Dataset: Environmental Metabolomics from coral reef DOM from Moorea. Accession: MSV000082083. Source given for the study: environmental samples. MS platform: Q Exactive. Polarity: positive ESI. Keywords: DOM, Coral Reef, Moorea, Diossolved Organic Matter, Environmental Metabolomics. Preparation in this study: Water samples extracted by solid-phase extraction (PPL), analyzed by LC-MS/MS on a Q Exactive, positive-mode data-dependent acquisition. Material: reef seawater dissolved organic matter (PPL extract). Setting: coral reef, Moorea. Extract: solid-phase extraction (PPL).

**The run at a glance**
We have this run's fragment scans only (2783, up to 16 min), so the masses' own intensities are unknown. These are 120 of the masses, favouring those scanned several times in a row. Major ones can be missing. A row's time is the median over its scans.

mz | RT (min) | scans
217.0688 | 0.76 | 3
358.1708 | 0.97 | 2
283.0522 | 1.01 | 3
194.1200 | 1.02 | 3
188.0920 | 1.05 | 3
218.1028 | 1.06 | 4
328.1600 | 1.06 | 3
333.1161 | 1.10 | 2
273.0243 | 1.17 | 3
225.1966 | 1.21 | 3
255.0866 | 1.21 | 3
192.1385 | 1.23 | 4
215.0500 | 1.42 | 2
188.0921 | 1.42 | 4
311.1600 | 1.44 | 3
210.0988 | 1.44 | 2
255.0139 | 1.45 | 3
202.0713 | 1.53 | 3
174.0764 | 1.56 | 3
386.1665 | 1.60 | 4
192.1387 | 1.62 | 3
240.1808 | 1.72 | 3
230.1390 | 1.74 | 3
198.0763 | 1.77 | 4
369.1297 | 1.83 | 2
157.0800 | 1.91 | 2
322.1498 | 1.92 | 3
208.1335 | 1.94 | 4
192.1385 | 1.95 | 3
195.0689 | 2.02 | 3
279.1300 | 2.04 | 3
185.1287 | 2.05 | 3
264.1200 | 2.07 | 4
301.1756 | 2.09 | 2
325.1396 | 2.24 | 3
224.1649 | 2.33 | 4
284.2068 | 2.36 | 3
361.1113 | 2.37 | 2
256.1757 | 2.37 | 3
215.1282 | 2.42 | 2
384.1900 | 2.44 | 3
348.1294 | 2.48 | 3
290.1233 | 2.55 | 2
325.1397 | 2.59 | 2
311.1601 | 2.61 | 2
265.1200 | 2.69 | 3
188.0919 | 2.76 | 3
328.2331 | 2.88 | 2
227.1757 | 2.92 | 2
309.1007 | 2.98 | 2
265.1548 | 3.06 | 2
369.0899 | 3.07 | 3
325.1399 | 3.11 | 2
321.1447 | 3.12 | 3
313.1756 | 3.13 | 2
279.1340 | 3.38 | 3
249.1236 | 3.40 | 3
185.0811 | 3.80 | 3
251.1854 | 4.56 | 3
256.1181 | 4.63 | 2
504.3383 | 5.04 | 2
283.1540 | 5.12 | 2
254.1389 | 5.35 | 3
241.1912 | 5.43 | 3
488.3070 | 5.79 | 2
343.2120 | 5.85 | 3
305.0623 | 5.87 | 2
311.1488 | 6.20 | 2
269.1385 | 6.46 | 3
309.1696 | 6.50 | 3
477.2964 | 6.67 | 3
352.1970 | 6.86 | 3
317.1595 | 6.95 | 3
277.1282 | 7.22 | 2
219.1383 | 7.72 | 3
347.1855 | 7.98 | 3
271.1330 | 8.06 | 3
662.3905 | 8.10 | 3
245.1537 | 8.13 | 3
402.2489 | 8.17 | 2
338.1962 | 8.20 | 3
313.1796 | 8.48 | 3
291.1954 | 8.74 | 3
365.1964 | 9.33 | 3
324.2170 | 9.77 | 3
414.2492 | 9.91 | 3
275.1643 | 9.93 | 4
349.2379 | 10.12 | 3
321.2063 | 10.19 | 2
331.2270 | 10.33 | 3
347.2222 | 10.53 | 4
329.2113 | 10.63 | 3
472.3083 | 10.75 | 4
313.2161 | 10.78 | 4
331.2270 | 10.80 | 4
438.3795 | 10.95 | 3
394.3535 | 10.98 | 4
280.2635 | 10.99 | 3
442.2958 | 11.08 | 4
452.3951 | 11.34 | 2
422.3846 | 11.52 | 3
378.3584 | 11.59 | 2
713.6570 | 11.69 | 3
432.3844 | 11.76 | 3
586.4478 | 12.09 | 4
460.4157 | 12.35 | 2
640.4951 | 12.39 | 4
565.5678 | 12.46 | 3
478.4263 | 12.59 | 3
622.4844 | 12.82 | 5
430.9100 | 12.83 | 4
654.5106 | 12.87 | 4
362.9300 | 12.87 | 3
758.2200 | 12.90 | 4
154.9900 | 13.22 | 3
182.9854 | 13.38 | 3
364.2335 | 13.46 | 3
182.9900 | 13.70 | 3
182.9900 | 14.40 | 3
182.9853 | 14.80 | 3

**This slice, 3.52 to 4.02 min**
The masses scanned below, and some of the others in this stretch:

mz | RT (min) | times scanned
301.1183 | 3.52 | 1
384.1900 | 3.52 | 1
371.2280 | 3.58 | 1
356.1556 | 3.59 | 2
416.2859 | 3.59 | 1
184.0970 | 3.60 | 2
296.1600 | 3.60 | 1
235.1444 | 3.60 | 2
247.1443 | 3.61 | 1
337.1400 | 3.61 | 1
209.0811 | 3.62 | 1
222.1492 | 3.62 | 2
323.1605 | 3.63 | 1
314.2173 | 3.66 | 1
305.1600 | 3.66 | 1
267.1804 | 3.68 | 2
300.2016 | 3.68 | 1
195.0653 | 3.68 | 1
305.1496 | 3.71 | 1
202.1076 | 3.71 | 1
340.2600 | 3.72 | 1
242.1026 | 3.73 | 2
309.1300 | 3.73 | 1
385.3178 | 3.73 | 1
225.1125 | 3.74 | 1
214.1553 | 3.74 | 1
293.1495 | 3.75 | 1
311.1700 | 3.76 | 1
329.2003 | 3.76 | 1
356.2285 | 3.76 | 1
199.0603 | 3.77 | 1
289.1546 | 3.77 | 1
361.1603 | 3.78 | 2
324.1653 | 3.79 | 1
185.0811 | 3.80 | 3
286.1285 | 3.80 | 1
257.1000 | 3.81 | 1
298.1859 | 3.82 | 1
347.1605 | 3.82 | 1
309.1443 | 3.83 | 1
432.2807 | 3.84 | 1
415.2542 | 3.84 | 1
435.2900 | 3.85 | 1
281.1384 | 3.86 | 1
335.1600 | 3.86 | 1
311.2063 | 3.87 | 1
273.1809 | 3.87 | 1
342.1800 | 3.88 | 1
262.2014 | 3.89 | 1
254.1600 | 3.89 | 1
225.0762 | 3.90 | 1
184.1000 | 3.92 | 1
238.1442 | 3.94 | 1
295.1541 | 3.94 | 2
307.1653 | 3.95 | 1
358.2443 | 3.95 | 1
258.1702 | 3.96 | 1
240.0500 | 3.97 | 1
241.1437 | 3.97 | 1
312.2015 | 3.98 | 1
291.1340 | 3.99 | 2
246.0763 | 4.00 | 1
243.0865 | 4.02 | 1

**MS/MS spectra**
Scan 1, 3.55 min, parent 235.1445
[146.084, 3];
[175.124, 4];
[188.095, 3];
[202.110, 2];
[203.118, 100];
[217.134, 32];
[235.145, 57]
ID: Likely formula C13H18N2O2 ([M+H]+, ion C13H19N2O2+).
Assigned peaks:
  235.145: C13H19N2O2+ (precursor)
  217.134: C13H17N2O+ (loss of H2O)
  203.118: C12H15N2O+ (loss of CH4O)
  175.124: C11H15N2+ (loss of C2H4O2)

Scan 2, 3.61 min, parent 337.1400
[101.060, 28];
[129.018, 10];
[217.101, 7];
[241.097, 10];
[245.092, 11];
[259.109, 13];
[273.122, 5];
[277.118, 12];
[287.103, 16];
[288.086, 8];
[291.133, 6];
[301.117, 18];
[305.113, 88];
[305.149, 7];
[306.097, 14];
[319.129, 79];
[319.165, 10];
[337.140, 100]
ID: Tentative composition C16H21N2O6+.
Assigned peaks:
  337.140: C16H21N2O6+ (precursor)
  319.129: C16H19N2O5+ (loss of H2O)
  306.097: C15H16NO6+ (loss of CH5N)
  305.113: C15H17N2O5+ (loss of CH4O)
  288.086: C15H14NO5+
  287.103: C15H15N2O4+
  277.118: C14H17N2O4+ (loss of C2H4O2)
  245.092: C13H13N2O3+ (loss of C3H8O3)
  241.097: C14H13N2O2+
  129.018: C5H5O4+
  101.060: C5H9O2+

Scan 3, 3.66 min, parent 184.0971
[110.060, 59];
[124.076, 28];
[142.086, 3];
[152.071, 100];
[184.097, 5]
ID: Likely formula C9H13NO3 ([M+H]+, ion C9H14NO3+).
Assigned peaks:
  184.097: C9H14NO3+ (precursor)
  152.071: C8H10NO2+ (loss of CH4O)
  124.076: C7H10NO+ (loss of C2H4O2)
  110.060: C6H8NO+ (loss of C3H6O2)

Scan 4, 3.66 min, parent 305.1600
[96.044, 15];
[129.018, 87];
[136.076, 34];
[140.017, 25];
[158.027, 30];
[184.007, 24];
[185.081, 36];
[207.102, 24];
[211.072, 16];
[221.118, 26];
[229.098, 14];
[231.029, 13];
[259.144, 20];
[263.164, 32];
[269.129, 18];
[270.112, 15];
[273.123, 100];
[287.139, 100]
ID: Low-mass fragments fit 136.076 C8H10NO+, 129.018 C5H5O4+, 96.044 C5H6NO+. Commonly read as 136.076 (tyrosine immonium), though other structures fit.

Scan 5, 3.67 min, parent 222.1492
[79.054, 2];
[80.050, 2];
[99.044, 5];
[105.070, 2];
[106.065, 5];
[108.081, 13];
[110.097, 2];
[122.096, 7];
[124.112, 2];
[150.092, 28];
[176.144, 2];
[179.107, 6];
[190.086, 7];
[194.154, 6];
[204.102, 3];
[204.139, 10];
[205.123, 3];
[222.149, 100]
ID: The ion is C13H20NO2+.
Assigned peaks:
  222.149: C13H20NO2+ (precursor)
  205.123: C13H17O2+ (loss of NH3)
  204.139: C13H18NO+ (loss of H2O)
  194.154: C12H20NO+ (loss of CO)
  179.107: C11H15O2+ (loss of C2H5N)
  176.144: C12H18N+ (loss of CH2O2)
  150.092: C9H12NO+ (loss of C4H8O)
  124.112: C8H14N+ (loss of C5H6O2)
  122.096: C8H12N+
  110.097: C7H12N+
  108.081: C7H10N+
  106.065: C7H8N+
  105.070: C8H9+
  99.044: C5H7O2+
  80.050: C5H6N+
  79.054: C6H7+

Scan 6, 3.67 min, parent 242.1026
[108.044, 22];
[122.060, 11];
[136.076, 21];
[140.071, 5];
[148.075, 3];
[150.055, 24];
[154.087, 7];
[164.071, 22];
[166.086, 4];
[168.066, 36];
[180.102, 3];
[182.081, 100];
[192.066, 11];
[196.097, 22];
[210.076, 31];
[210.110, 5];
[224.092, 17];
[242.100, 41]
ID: Likely formula C11H15NO5 ([M+H]+, ion C11H16NO5+).
Assigned peaks:
  242.100: C11H16NO5+ (precursor)
  224.092: C11H14NO4+ (loss of H2O)
  210.076: C10H12NO4+ (loss of CH4O)
  196.097: C10H14NO3+ (loss of CH2O2)
  192.066: C10H10NO3+
  182.081: C9H12NO3+ (loss of C2H4O2)
  168.066: C8H10NO3+ (loss of C3H6O2)
  164.071: C9H10NO2+ (loss of C2H6O3)
  154.087: C8H12NO2+ (loss of C3H4O3)
  150.055: C8H8NO2+ (loss of C3H8O3)
  140.071: C7H10NO2+
  136.076: C8H10NO+
  122.060: C7H8NO+
  108.044: C6H6NO+

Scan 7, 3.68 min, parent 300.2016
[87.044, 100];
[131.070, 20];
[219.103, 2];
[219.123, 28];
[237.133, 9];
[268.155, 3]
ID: [M+NH4]+ of C12H26O7; best candidate, uncertain: Hexaethylene glycol, OCCOCCOCCOCCOCCOCCO.
Assigned peaks:
  237.133: C10H21O6+
  219.123: C10H19O5+
  131.070: C6H11O3+
  87.044: C4H7O2+
Possible structures for C12H26O7 [M+NH4]+ (probability):
  Hexaethylene glycol, OCCOCCOCCOCCOCCOCCO: 0.60
  not listed: 0.40

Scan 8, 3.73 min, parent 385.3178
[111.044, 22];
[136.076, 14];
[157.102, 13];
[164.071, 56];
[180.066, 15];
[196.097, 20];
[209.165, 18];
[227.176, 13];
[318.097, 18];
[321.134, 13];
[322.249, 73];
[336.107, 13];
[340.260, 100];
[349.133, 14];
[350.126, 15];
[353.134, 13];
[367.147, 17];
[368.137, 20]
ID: Precursor loses C2H7N to 340.260. Low-mass fragments fit 157.102 C12H13+, 136.076 C8H10NO+, 111.044 C6H7O2+. Candidate ion formulas, none certain: C20H41N4O3+, score 0.30.

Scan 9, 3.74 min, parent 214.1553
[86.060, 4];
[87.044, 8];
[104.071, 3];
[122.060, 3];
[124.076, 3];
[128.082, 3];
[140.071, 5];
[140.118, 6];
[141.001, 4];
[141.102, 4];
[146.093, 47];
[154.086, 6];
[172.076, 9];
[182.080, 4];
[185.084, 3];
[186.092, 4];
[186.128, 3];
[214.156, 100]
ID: Tentative composition C10H20N3O2+. The call may need more than this one scan.
Assigned peaks:
  214.156: C10H20N3O2+ (precursor)
  154.086: C8H12NO2+ (loss of C2H8N2)
  146.093: C5H12N3O2+ (loss of C5H8)
  141.102: C7H13N2O+ (loss of C3H7NO)
  140.118: C7H14N3+ (loss of C3H6O2)
  140.071: C7H10NO2+ (loss of C3H10N2)
  128.082: C5H10N3O+ (loss of C5H10O)
  124.076: C7H10NO+ (loss of C3H10N2O)
  122.060: C7H8NO+
  104.071: C4H10NO2+
  87.044: C4H7O2+
  86.060: C4H8NO+
Possible structures for C10H19N3O2 [M+H]+ (probability):
  CC(C)=CCNC(N)=NCCCC(=O)O: 0.15
  N-(3-carboxypropyl)-N-(3-methyl-2-butenyl) guanidine, CC(C)=CCN(CCCC(=O)O)C(=N)N: 0.07
  CC(C)=CCOC(=O)CCCN=C(N)N (in silico): 0.04
  not listed: 0.74

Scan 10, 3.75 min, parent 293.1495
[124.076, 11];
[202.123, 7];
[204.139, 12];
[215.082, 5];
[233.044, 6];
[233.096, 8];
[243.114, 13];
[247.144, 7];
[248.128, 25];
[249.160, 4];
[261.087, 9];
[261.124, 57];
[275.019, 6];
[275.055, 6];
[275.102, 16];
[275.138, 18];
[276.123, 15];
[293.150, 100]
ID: The ion is C15H21N2O4+. A better scan would help confirm this.
Assigned peaks:
  293.150: C15H21N2O4+ (precursor)
  276.123: C15H18NO4+ (loss of NH3)
  261.124: C14H17N2O3+ (loss of CH4O)
  249.160: C14H21N2O2+ (loss of CO2)
  248.128: C14H18NO3+ (loss of CH3NO)
  247.144: C14H19N2O2+ (loss of CH2O2)
  243.114: C14H15N2O2+
  215.082: C12H11N2O2+
  204.139: C13H18NO+ (loss of C2H3NO3)
  202.123: C13H16NO+ (loss of C2H5NO3)
  124.076: C7H10NO+
Possible structures for C15H20N2O4 [M+H]+ (probability):
  Bripiodionen, CC(C)C1OC(=C2C(=O)C(CC(N)=O)N=C2O)C=CC1C: 0.13
  Epiderstatin, CC1CC(C)C(O)=NC1=CC(=O)CC1CC(=O)N=C(O)C1: 0.10
  CC1CC(C)C(O)=C(C(=N)CC2CC(=O)NC(=O)C2)C1=O: 0.03
  not listed: 0.74

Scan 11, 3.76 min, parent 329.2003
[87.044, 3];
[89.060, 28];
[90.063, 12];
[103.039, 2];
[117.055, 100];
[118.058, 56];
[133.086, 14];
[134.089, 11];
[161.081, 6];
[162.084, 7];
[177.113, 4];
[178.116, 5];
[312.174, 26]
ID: Precursor loses NH3 to 312.174. Low-mass fragments fit 117.055 C5H9O3+, 89.060 C4H9O2+. Commonly read as 89.060 (polyethylene glycol unit), though other structures fit.

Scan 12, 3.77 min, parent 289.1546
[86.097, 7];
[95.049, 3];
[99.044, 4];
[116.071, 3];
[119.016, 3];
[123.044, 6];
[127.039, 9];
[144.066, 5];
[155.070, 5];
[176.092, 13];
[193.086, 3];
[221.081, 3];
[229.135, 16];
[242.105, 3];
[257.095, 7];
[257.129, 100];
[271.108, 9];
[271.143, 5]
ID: Precursor loses CH4O to 257.129, C2H4O2 to 229.135. Candidate ion formulas, none certain: C16H21N2O3+, score 0.70. Top candidate: [M+H]+ of C16H20N2O3. If C16H21N2O3+: assigned ions: 257.129 C15H17N2O2+, 229.135 C14H17N2O+, 155.070 C8H11O3+, 144.066 C6H10NO3+, 127.039 C6H7O3+, 123.044 C7H7O2+, 86.097 C5H12N+.

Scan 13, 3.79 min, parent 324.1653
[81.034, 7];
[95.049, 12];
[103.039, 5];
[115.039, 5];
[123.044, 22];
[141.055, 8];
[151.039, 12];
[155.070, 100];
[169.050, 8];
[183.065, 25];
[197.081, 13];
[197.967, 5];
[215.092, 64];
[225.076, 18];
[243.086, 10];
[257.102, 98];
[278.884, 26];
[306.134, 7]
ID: Likely formula C13H22O8 ([M+NH4]+, ion C13H26NO8+).
Assigned peaks:
  257.102: C12H17O6+
  243.086: C11H15O6+
  225.076: C11H13O5+
  215.092: C10H15O5+
  197.081: C10H13O4+
  169.050: C8H9O4+
  155.070: C8H11O3+
  151.039: C8H7O3+
  141.055: C7H9O3+
  123.044: C7H7O2+
  115.039: C5H7O3+
  103.039: C4H7O3+
  95.049: C6H7O+
  81.034: C5H5O+

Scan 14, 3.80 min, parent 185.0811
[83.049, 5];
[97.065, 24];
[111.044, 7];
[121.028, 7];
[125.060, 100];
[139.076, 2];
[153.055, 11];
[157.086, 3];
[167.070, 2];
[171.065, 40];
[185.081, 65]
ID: The ion is C9H13O4+.
Assigned peaks:
  185.081: C9H13O4+ (precursor)
  171.065: C8H11O4+ (loss of CH2)
  153.055: C8H9O3+ (loss of CH4O)
  125.060: C7H9O2+ (loss of C2H4O2)
  121.028: C7H5O2+
  111.044: C6H7O2+ (loss of C3H6O2)
  97.065: C6H9O+ (loss of C3H4O3)
  83.049: C5H7O+

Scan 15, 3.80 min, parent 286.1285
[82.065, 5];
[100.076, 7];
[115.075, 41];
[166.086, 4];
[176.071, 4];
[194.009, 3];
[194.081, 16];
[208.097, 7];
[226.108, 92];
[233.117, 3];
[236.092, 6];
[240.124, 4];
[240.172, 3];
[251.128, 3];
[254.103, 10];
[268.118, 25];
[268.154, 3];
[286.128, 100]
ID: The ion is C13H20NO6+.
Assigned peaks:
  286.128: C13H20NO6+ (precursor)
  268.118: C13H18NO5+ (loss of H2O)
  254.103: C12H16NO5+ (loss of CH4O)
  240.124: C12H18NO4+ (loss of CH2O2)
  236.092: C12H14NO4+
  226.108: C11H16NO4+ (loss of C2H4O2)
  208.097: C11H14NO3+ (loss of C2H6O3)
  194.081: C10H12NO3+ (loss of C3H8O3)
  176.071: C10H10NO2+
  166.086: C9H12NO2+
  115.075: C6H11O2+
  100.076: C5H10NO+
  82.065: C5H8N+

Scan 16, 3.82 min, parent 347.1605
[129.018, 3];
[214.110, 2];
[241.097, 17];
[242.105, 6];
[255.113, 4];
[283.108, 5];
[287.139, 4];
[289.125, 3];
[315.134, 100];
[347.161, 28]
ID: Tentatively COc1cc(-c2nc3c(n2O)C(=O)CC(C)(C)C3)cc(OC)c1OC or a related isomer (C18H22N2O5, [M+H]+).
Assigned peaks:
  347.161: C18H23N2O5+ (precursor)
  315.134: C17H19N2O4+ (loss of CH4O)
  287.139: C16H19N2O3+ (loss of C2H4O2)
  283.108: C16H15N2O3+
  255.113: C15H15N2O2+ (loss of C3H8O3)
  241.097: C14H13N2O2+

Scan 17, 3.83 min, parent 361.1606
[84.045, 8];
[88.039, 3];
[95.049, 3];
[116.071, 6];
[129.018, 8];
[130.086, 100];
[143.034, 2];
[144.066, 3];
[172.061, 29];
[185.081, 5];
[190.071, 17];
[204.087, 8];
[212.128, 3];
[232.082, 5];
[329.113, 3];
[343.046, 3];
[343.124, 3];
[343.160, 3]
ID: Low-mass fragments fit 172.061 C7H10NO4+, 130.086 C6H12NO2+, 129.018 C5H5O4+, 116.071 C5H10NO2+, 84.045 C4H6NO+. Candidate ion formulas, none certain: C15H25N2O8+, score 0.50.

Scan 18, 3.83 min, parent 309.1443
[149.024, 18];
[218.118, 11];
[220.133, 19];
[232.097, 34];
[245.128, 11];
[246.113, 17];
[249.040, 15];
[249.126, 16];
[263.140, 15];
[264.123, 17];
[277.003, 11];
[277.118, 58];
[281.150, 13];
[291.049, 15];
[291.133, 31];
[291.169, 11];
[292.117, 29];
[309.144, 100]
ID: The ion is C15H21N2O5+. A better scan would help confirm this.
Assigned peaks:
  309.144: C15H21N2O5+ (precursor)
  281.150: C14H21N2O4+ (loss of CO)
  277.118: C14H17N2O4+ (loss of CH4O)
  264.123: C14H18NO4+ (loss of CH3NO)
  263.140: C14H19N2O3+ (loss of CH2O2)
  246.113: C14H16NO3+ (loss of CH5NO2)
  245.128: C14H17N2O2+ (loss of CH2O2 + H2O)
  232.097: C13H14NO3+ (loss of C2H7NO2)
  220.133: C13H18NO2+ (loss of C2H3NO3)
  218.118: C13H16NO2+ (loss of C2H5NO3)
  149.024: C8H5O3+

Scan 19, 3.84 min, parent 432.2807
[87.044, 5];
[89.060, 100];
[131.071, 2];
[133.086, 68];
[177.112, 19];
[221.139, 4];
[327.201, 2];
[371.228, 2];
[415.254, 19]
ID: Likely Nonaethylene glycol, OCCOCCOCCOCCOCCOCCOCCOCCOCCO (C18H38O10, [M+NH4]+). Likely class: Organooxygen compounds.
Assigned peaks:
  415.254: C18H39O10+ (loss of NH3)
  221.139: C10H21O5+ (piece *CCOCCOCCOCCOCCO)
  177.112: C8H17O4+ (piece *CCOCCOCCOCCO)
  133.086: C6H13O3+ (piece *CCOCCOCCO)
  89.060: C4H9O2+ (piece *CCOCCO)
  87.044: C4H7O2+
Possible structures for C18H38O10 [M+NH4]+ (probability):
  Nonaethylene glycol, OCCOCCOCCOCCOCCOCCOCCOCCOCCO: 0.88
  not listed: 0.12

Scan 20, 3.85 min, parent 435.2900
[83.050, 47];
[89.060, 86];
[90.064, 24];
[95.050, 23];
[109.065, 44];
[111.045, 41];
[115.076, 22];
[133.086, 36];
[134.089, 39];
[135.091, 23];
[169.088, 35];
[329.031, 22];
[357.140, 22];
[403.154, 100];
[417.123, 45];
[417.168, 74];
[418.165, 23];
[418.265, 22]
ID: Precursor loses NH3 to 418.265. Low-mass fragments fit 135.091 C8H11N2+, 133.086 C6H13O3+, 115.076 C6H11O2+, 111.045 C6H7O2+, 109.065 C7H9O+, 95.050 C6H7O+, 89.060 C4H9O2+. Commonly read as 133.086 (polyethylene glycol unit), 89.060 (polyethylene glycol unit), though other structures fit.

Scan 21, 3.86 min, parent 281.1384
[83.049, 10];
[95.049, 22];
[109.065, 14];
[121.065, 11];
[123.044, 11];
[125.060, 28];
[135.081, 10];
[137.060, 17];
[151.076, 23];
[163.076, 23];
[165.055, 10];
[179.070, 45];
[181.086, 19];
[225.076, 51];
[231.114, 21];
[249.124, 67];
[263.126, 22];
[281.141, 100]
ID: Precursor loses C4H8 to 225.076, C6H10O4 to 135.081. Low-mass fragments fit 151.076 C9H11O2+, 137.060 C8H9O2+, 135.081 C9H11O+, 125.060 C7H9O2+, 123.044 C7H7O2+, 121.065 C8H9O+, 109.065 C7H9O+, 95.049 C6H7O+, 83.049 C5H7O+.

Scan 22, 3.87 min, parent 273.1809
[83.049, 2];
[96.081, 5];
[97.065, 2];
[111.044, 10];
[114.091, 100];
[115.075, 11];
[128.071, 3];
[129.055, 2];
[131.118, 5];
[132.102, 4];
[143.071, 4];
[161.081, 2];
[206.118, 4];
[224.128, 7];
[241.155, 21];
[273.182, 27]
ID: Likely formula C13H24N2O4 ([M+H]+, ion C13H25N2O4+). Likely class: Fatty Acyls.
Assigned peaks:
  273.182: C13H25N2O4+ (precursor)
  241.155: C12H21N2O3+ (loss of CH4O)
  224.128: C12H18NO3+
  206.118: C12H16NO2+
  131.118: C6H15N2O+
  115.075: C6H11O2+
  114.091: C6H12NO+
  111.044: C6H7O2+
  96.081: C6H10N+
Possible structures for C13H24N2O4 [M+H]+ (probability):
  NC(=O)CCCCCNC(=O)CCCCCC(=O)O (in silico): 0.07
  COC(=O)CCCCC(=O)NCCCCCC(N)=O (in silico): 0.05
  not listed: 0.88

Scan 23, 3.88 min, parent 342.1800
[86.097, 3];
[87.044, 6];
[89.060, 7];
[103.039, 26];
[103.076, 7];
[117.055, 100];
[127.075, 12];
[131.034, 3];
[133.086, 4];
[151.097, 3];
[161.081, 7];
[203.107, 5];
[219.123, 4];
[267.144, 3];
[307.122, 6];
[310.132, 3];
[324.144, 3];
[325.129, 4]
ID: Low-mass fragments fit 161.081 C7H13O4+, 127.075 C7H11O2+, 117.055 C5H9O3+, 103.076 C5H11O2+, 103.039 C4H7O3+, 89.060 C4H9O2+, 87.044 C4H7O2+.

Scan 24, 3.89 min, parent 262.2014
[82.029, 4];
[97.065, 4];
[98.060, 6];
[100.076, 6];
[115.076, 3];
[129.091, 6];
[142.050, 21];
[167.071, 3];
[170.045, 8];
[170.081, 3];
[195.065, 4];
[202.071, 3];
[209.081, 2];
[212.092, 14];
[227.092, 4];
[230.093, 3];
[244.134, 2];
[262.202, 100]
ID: Tentative composition C13H28NO4+. The call may need more than this one scan.

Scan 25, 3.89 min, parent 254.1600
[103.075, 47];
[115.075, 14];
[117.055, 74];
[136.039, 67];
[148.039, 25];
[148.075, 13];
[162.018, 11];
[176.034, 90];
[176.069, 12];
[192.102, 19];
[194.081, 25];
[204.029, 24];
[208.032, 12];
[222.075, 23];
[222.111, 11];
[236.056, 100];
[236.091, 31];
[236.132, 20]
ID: The ion is C10H24NO6+. A better scan would help confirm this. Some main peaks are unassigned, so the spectrum may be mixed.

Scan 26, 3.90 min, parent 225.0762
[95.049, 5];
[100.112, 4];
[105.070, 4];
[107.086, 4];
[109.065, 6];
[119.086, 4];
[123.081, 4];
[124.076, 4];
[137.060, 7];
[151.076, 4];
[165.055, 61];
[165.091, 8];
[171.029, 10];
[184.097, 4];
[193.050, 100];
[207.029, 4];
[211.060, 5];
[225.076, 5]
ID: The ion is C11H13O5+.
Assigned peaks:
  225.076: C11H13O5+ (precursor)
  211.060: C10H11O5+ (loss of CH2)
  193.050: C10H9O4+ (loss of CH4O)
  171.029: C7H7O5+ (loss of C4H6)
  165.055: C9H9O3+ (loss of C2H4O2)
  137.060: C8H9O2+ (loss of C3H4O3)
  109.065: C7H9O+
  105.070: C8H9+
  95.049: C6H7O+

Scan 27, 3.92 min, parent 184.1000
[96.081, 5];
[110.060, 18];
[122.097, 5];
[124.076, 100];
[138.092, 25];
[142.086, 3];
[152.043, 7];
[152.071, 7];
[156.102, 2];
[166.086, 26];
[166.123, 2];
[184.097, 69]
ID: Unassigned.

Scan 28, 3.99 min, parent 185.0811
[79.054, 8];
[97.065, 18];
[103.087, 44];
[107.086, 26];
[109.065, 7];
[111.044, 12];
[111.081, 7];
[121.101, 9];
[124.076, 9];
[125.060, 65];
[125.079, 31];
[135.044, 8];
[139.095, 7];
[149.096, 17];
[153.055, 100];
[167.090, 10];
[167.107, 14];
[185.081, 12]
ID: Likely formula C9H12O4 ([M+H]+, ion C9H13O4+).
Assigned peaks:
  185.081: C9H13O4+ (precursor)
  153.055: C8H9O3+ (loss of CH4O)
  135.044: C8H7O2+
  125.060: C7H9O2+ (loss of C2H4O2)
  111.081: C7H11O+ (loss of C2H2O3)
  111.044: C6H7O2+ (loss of C3H6O2)
  109.065: C7H9O+ (loss of C2H4O3)
  107.086: C8H11+ (loss of CH2O4)
  97.065: C6H9O+ (loss of C3H4O3)
  79.054: C6H7+

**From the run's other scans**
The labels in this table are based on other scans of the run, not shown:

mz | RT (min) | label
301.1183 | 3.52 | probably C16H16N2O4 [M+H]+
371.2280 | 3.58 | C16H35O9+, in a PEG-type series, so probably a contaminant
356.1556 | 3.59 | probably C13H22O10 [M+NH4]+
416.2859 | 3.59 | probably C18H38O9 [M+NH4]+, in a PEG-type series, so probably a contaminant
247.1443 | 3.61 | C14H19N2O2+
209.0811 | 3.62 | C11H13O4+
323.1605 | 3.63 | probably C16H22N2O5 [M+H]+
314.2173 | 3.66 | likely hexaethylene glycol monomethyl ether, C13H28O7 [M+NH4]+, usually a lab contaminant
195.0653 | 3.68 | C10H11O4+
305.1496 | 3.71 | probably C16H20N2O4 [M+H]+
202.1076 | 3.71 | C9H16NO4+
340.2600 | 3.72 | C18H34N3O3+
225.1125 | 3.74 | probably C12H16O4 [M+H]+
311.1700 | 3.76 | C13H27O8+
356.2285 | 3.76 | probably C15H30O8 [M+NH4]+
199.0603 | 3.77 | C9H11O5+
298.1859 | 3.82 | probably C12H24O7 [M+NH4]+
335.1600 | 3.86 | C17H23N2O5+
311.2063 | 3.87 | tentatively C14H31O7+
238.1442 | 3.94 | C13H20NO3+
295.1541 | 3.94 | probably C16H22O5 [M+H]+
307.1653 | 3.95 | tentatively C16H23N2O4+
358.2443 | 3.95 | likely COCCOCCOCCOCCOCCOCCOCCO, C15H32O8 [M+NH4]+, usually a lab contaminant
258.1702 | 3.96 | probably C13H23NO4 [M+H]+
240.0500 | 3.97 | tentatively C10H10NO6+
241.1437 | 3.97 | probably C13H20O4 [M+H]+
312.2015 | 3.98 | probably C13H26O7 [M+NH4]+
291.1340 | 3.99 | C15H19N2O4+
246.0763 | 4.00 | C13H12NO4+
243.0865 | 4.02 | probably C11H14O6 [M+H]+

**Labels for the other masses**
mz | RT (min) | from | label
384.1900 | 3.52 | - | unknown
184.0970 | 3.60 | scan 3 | probably C9H13NO3 [M+H]+
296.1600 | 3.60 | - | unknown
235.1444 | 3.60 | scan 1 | probably C13H18N2O2 [M+H]+
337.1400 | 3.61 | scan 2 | tentatively C16H21N2O6+
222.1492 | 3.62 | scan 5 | C13H20NO2+
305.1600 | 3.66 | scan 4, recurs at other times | unknown (perhaps background, or a peak's tail)
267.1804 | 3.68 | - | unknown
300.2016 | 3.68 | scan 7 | tentatively Hexaethylene glycol, C12H26O7 [M+NH4]+, usually a lab contaminant
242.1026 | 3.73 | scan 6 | probably C11H15NO5 [M+H]+
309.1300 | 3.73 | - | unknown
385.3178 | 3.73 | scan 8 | unknown
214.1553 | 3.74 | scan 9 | tentatively C10H20N3O2+
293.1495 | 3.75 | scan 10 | probably C15H21N2O4+
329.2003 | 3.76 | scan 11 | unknown
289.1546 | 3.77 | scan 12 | unknown
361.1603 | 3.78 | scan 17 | unknown
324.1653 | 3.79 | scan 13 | probably C13H22O8 [M+NH4]+
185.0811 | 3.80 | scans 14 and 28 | probably C9H12O4 [M+H]+
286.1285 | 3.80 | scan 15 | C13H20NO6+
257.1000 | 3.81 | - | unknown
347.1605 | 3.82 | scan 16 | tentatively COc1cc(-c2nc3c(n2O)C(=O)CC(C)(C)C3)cc(OC)c1OC or an isomer, C18H22N2O5 [M+H]+
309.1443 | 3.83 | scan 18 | probably C15H21N2O5+
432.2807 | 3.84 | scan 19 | likely Nonaethylene glycol, C18H38O10 [M+NH4]+, usually a lab contaminant
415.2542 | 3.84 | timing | probably [M+H]+ of the molecule that gives 432.2807 (likely Nonaethylene glycol), usually a lab contaminant
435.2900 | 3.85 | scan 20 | unknown
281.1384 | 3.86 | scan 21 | unknown
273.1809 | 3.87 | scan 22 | probably C13H24N2O4 [M+H]+
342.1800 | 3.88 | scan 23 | unknown
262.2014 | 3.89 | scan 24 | tentatively C13H28NO4+
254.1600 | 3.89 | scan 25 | probably C10H24NO6+ (the spectrum may be mixed)
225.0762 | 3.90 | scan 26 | C11H13O5+
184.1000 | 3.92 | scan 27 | unknown

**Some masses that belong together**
- At 3.84 min, 2 masses probably come from one molecule, likely Nonaethylene glycol (C18H38O10), usually a lab contaminant: 432.2807 [M+NH4]+ and 415.2542 [M+H]+.